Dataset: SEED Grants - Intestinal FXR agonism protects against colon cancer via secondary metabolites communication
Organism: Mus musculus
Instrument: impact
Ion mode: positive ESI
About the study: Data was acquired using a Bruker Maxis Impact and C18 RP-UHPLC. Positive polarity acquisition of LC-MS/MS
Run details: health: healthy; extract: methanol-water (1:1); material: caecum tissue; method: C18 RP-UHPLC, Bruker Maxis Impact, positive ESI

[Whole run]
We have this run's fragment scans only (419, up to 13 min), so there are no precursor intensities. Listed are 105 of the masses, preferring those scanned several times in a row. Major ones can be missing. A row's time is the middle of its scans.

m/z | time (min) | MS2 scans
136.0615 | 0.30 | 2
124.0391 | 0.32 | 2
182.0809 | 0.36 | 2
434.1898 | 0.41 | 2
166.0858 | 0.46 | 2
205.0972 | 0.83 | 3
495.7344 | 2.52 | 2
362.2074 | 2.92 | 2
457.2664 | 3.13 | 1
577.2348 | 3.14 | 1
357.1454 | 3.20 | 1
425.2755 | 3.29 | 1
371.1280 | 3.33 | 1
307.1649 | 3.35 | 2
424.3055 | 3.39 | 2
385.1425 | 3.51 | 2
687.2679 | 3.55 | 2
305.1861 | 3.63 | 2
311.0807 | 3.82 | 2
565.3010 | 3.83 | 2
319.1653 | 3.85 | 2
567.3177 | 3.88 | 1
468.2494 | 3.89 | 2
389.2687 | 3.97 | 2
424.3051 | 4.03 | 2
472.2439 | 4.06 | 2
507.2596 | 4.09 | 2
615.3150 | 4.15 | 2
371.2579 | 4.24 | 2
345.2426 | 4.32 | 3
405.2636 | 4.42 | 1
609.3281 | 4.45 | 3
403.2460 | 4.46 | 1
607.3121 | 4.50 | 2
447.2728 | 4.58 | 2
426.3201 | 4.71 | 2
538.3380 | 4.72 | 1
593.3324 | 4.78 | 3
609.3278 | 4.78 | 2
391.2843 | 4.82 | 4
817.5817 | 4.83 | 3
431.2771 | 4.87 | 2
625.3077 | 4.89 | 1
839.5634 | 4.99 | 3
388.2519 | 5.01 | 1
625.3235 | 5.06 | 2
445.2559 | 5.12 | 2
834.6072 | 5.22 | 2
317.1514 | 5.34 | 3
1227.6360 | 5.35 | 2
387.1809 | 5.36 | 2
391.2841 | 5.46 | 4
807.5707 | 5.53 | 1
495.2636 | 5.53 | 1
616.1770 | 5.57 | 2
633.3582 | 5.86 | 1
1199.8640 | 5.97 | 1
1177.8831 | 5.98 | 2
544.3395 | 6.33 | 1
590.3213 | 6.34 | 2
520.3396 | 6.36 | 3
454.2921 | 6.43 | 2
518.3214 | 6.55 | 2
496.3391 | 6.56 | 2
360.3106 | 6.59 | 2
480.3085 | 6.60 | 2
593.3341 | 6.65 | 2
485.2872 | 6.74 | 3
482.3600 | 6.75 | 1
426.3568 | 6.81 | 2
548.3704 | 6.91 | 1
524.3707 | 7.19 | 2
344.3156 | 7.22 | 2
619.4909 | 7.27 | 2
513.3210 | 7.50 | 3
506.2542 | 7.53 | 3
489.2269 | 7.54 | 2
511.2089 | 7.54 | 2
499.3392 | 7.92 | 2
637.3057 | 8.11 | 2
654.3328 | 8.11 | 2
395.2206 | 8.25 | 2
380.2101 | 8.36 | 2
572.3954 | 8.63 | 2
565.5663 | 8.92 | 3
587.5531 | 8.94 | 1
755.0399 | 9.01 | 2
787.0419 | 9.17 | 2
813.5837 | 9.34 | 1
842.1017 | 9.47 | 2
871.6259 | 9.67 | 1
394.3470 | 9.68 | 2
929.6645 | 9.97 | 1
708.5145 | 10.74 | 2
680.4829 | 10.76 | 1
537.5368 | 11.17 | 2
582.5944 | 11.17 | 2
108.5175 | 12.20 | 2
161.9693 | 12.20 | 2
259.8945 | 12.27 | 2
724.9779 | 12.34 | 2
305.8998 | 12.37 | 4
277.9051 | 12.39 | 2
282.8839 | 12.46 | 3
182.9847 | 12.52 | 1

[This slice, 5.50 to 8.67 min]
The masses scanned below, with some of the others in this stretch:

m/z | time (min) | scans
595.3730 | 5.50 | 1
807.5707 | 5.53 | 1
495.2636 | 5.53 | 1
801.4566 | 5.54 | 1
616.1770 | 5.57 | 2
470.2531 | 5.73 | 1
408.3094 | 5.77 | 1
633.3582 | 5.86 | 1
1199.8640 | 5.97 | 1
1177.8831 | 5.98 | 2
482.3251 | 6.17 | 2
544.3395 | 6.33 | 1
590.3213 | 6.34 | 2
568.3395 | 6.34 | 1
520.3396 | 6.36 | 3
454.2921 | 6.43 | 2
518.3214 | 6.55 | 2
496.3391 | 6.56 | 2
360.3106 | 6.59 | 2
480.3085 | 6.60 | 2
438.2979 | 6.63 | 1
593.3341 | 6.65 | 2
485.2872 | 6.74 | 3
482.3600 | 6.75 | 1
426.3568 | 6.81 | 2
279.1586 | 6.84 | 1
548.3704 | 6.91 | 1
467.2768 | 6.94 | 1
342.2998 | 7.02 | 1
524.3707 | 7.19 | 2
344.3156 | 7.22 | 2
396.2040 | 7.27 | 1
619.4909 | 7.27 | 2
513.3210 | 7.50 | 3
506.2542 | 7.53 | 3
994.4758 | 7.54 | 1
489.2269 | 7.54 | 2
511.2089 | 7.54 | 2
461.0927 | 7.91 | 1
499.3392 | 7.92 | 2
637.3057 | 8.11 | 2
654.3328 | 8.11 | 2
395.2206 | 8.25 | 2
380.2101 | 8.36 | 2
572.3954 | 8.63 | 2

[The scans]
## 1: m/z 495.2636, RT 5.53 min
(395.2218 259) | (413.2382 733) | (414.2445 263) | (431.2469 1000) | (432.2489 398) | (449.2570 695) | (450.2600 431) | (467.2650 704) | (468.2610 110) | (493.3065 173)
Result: Mass differences fit CH2O2 to 449.2570, CH2O2 + H2O to 431.2469.

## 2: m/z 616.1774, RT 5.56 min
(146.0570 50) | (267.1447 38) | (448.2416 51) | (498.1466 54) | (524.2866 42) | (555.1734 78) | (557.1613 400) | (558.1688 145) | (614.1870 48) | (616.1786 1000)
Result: No confident match or formula.

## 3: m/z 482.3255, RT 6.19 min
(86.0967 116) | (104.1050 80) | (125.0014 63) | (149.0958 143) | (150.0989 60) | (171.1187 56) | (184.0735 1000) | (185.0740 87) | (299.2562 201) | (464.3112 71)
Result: Small ions: 149.0958 C10H13O+, 86.0967 C5H12N+.

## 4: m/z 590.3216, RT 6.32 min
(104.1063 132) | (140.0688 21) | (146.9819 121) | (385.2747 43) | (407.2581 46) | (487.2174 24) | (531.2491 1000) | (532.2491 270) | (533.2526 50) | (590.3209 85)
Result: A weak lead: LPC 22:6, C30H50NO7P, [M+Na]+.
Fragment ions: 104.1063: C5H14NO+; 146.9819: C2H5NaO4P+; 407.2581: C27H35O3+; 531.2491: C27H41NaO7P+; 590.3209: precursor

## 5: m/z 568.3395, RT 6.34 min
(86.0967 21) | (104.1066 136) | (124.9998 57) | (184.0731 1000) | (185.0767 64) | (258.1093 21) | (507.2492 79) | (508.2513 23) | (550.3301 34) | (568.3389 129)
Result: Elutes with scan 4, and the two masses fit one molecule, C30H50NO7P, as [M+Na]+ there and [M+H]+ here. Level 3: LPC 22:6 | C30H50NO7P | [M+H]+.
Fragment ions: 104.1066: C5H14NO+; 124.9998: C2H6O4P+; 184.0731: C5H15NO4P+; 568.3389: precursor

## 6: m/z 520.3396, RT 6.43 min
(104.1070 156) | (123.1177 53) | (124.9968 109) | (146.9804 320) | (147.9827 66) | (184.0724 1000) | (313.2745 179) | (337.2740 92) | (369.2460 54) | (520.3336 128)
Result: A weak lead: LPC 18:2, C26H50NO7P, [M+H]+.
Fragment ions: 104.1070: C5H14NO+; 184.0724: C5H15NO4P+; 337.2740: C21H37O3+; 520.3336: precursor

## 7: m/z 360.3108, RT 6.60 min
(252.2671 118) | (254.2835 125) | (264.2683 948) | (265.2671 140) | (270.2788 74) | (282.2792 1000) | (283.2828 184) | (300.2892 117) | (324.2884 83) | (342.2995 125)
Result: A weak lead: Cer 20:0;O3, C20H41NO4, [M+H]+.
Fragment ions: 252.2671: C17H34N+; 254.2835: C17H36N+; 264.2683: C18H34N+; 270.2788: C17H36NO+; 282.2792: C18H36NO+; 300.2892: C18H38NO2+; 324.2884: C20H38NO2+; 342.2995: C20H40NO3+

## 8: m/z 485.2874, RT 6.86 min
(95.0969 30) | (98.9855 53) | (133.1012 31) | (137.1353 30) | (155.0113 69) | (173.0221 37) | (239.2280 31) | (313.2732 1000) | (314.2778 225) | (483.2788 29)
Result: Probably LPG 16:0, C22H45O9P, as [M+H]+. A better scan would help confirm this.
Fragment ions: 313.2732: C19H37O3+

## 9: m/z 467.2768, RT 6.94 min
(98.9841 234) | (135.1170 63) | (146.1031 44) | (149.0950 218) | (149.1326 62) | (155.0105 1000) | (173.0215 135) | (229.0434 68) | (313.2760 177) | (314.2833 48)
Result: Ion formula probably C22H44O8P+. Likely class: Glycerophospholipids.
Fragment ions: 98.9841: H4O4P+; 135.1170: C10H15+; 149.0950: C10H13O+; 149.1326: C11H17+; 155.0105: C3H8O5P+; 173.0215: C3H10O6P+

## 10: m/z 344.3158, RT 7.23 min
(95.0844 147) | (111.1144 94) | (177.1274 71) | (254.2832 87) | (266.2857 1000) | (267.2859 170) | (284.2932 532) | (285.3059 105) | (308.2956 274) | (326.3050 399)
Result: Composition C20H42NO3+; not identified further. A better scan would help confirm this.

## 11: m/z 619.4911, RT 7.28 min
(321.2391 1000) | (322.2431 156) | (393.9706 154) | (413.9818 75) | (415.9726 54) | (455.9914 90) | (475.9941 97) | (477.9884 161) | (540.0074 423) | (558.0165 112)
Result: Composition C36H68NaO6+; not identified further. Much of the strong signal is not assigned to this ion.

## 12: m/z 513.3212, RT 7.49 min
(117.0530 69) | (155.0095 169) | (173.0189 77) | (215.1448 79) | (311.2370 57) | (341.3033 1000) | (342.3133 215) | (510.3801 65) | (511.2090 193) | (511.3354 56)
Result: Ion formula probably C28H49O6S+. A better scan would help confirm this.
Fragment ions: 341.3033: C21H41O3+

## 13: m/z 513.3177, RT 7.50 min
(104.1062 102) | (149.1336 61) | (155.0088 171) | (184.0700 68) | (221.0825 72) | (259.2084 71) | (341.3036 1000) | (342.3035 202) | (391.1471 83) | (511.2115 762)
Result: A weak lead: LPG 18:0, C24H49O9P, [M+H]+.
Fragment ions: 341.3036: C21H41O3+

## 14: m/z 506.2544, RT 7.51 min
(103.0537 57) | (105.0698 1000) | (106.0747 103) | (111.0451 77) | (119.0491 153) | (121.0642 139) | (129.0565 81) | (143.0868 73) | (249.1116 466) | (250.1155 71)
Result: Tentatively Cc1ccc(C2OCC(C3OC(c4ccc(C)cc4)OC4COC(c5ccc(C)cc5)OC43)O2)cc1 or a related isomer (C30H32O6, [M+NH4]+).
Fragment ions: 103.0537: C8H7+; 105.0698: C8H9+; 119.0491: C8H7O+; 121.0642: C8H9O+; 249.1116: C14H17O4+
Possible structures for C30H32O6 [M+NH4]+ (probability): Cc1ccc(C2OCC(C3OC(c4ccc(C)cc4)OC4COC(c5ccc(C)cc5)OC43)O2)cc1 (19%); none of these (81%)

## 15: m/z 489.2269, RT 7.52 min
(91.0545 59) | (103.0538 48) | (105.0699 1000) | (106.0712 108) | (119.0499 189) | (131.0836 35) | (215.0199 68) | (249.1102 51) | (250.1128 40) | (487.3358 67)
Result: Comes out with scan 14, and together they fit one molecule, C30H32O6, as [M+NH4]+ there and [M+H]+ here. That would make the ion C30H33O6+.
Fragment ions: 91.0545: C7H7+; 103.0538: C8H7+; 105.0699: C8H9+; 119.0499: C8H7O+

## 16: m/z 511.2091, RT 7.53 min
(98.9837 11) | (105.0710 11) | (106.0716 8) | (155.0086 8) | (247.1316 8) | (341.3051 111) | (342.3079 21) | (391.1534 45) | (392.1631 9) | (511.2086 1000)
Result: Elutes with scan 14, and together they fit one molecule, C30H32O6, as [M+NH4]+ there and [M+Na]+ here. So this ion is probably C30H32NaO6+.

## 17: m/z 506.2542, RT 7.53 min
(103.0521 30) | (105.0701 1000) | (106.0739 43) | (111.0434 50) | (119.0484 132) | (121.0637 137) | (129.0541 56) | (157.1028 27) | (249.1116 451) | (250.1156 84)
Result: Tentatively Cc1ccc(C2OCC(C3OC(c4ccc(C)cc4)OC4COC(c5ccc(C)cc5)OC43)O2)cc1 or a related isomer (C30H32O6, [M+NH4]+).
Fragment ions: 105.0701: C8H9+; 111.0434: C6H7O2+; 119.0484: C8H7O+; 121.0637: C8H9O+; 129.0541: C6H9O3+; 249.1116: C14H17O4+
Possible structures for C30H32O6 [M+NH4]+ (probability): Cc1ccc(C2OCC(C3OC(c4ccc(C)cc4)OC4COC(c5ccc(C)cc5)OC43)O2)cc1 (19%); none of these (81%)

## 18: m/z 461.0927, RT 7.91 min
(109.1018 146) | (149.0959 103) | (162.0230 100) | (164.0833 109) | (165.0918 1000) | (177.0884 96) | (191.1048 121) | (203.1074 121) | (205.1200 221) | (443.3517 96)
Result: Small ions: 149.0959 C10H13O+.

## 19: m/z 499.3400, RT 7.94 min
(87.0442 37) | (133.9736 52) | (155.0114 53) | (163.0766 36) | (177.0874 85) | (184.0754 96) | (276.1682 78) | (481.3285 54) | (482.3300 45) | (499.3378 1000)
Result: Mass differences fit H2O to 481.3285. Small ions: 87.0442 C4H7O2+.

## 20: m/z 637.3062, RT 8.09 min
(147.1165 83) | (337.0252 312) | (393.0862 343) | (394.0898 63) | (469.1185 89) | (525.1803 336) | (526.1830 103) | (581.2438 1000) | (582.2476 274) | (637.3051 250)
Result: Ion formula probably C33H51O8P2+.
Fragment ions: 147.1165: C11H15+; 337.0252: C18H10O5P+; 393.0862: C15H23O8P2+; 469.1185: C21H27O8P2+; 525.1803: C25H35O8P2+; 581.2438: C29H43O8P2+; 637.3051: precursor
Possible structures for C33H50O8P2 [M+H]+ (probability): CC(C)(C)c1ccc(OP2(=O)OCC3(CO2)COP(=O)(Oc2ccc(C(C)(C)C)cc2C(C)(C)C)OC3)c(C(C)(C)C)c1 (47%); none of these (53%)

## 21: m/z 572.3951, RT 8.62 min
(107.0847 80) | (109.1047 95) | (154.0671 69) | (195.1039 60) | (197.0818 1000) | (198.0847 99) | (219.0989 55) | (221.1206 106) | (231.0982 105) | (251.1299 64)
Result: Ion formula probably C34H54NO6+. A better scan would help confirm this.

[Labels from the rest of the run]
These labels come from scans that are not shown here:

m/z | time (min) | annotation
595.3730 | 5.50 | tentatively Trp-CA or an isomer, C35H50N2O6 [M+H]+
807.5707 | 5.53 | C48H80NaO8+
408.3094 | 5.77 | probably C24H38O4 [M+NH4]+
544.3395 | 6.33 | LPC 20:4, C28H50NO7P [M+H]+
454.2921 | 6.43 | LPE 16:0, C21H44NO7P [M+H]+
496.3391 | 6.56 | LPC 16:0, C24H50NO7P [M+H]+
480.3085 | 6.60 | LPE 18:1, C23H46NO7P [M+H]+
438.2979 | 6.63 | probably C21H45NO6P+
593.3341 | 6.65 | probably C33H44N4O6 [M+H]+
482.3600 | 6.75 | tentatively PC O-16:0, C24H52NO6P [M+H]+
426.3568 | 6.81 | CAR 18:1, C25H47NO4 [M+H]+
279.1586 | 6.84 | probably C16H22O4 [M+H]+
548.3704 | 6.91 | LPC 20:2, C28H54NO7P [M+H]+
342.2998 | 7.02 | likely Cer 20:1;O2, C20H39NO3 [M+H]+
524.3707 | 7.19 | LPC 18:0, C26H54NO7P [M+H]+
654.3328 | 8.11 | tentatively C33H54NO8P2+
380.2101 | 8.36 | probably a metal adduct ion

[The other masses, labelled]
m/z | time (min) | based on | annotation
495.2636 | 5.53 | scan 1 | not assigned
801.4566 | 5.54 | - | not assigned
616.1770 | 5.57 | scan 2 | not assigned
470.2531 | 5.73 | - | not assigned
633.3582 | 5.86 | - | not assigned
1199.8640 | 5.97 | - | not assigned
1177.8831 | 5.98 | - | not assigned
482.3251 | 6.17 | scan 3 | not assigned
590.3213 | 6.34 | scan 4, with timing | probably [M+Na]+ of the molecule that gives 568.3395 (LPC 22:6)
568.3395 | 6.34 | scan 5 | LPC 22:6, C30H50NO7P [M+H]+
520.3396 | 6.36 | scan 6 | tentatively LPC 18:2, C26H50NO7P [M+H]+
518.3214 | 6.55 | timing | probably [M+Na]+ of the molecule that gives 496.3391 (LPC 16:0)
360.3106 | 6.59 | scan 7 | tentatively Cer 20:0;O3, C20H41NO4 [M+H]+
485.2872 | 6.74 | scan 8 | likely LPG 16:0, C22H45O9P [M+H]+
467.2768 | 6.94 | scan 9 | tentatively C22H44O8P+
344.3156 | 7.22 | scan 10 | probably C20H42NO3+
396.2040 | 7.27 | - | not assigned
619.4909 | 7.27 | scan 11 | probably C36H68NaO6+ (the spectrum may be mixed)
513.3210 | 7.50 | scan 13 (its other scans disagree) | tentatively LPG 18:0, C24H49O9P [M+H]+
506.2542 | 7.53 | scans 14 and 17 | tentatively Cc1ccc(C2OCC(C3OC(c4ccc(C)cc4)OC4COC(c5ccc(C)cc5)OC43)O2)cc1 or an isomer, C30H32O6 [M+NH4]+, usually a lab contaminant
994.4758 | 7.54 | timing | probably [2M+NH4]+ of the molecule that gives 506.2542 (C30H32O6), usually a lab contaminant
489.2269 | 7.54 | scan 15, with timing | probably [M+H]+ of the molecule that gives 506.2542 (C30H32O6), usually a lab contaminant
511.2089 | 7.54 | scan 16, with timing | probably [M+Na]+ of the molecule that gives 506.2542 (C30H32O6), usually a lab contaminant
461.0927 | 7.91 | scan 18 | not assigned
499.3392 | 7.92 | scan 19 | not assigned
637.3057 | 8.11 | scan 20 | tentatively C33H51O8P2+
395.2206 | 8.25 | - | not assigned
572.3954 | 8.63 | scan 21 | tentatively C34H54NO6+

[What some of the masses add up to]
- At 6.34 min, 2 masses probably come from one molecule, LPC 22:6 (C30H50NO7P): 568.3395 [M+H]+ and 590.3213 [M+Na]+.
- At 6.56 min, 2 masses probably come from one molecule, LPC 16:0 (C24H50NO7P): 496.3391 [M+H]+ and 518.3214 [M+Na]+.
- At 7.53 min, 4 masses probably come from one molecule, tentatively Cc1ccc(C2OCC(C3OC(c4ccc(C)cc4)OC4COC(c5ccc(C)cc5)OC43)O2)cc1 or an isomer (C30H32O6), usually a lab contaminant: 506.2542 [M+NH4]+, 489.2269 [M+H]+, 511.2089 [M+Na]+ and 994.4758 [2M+NH4]+.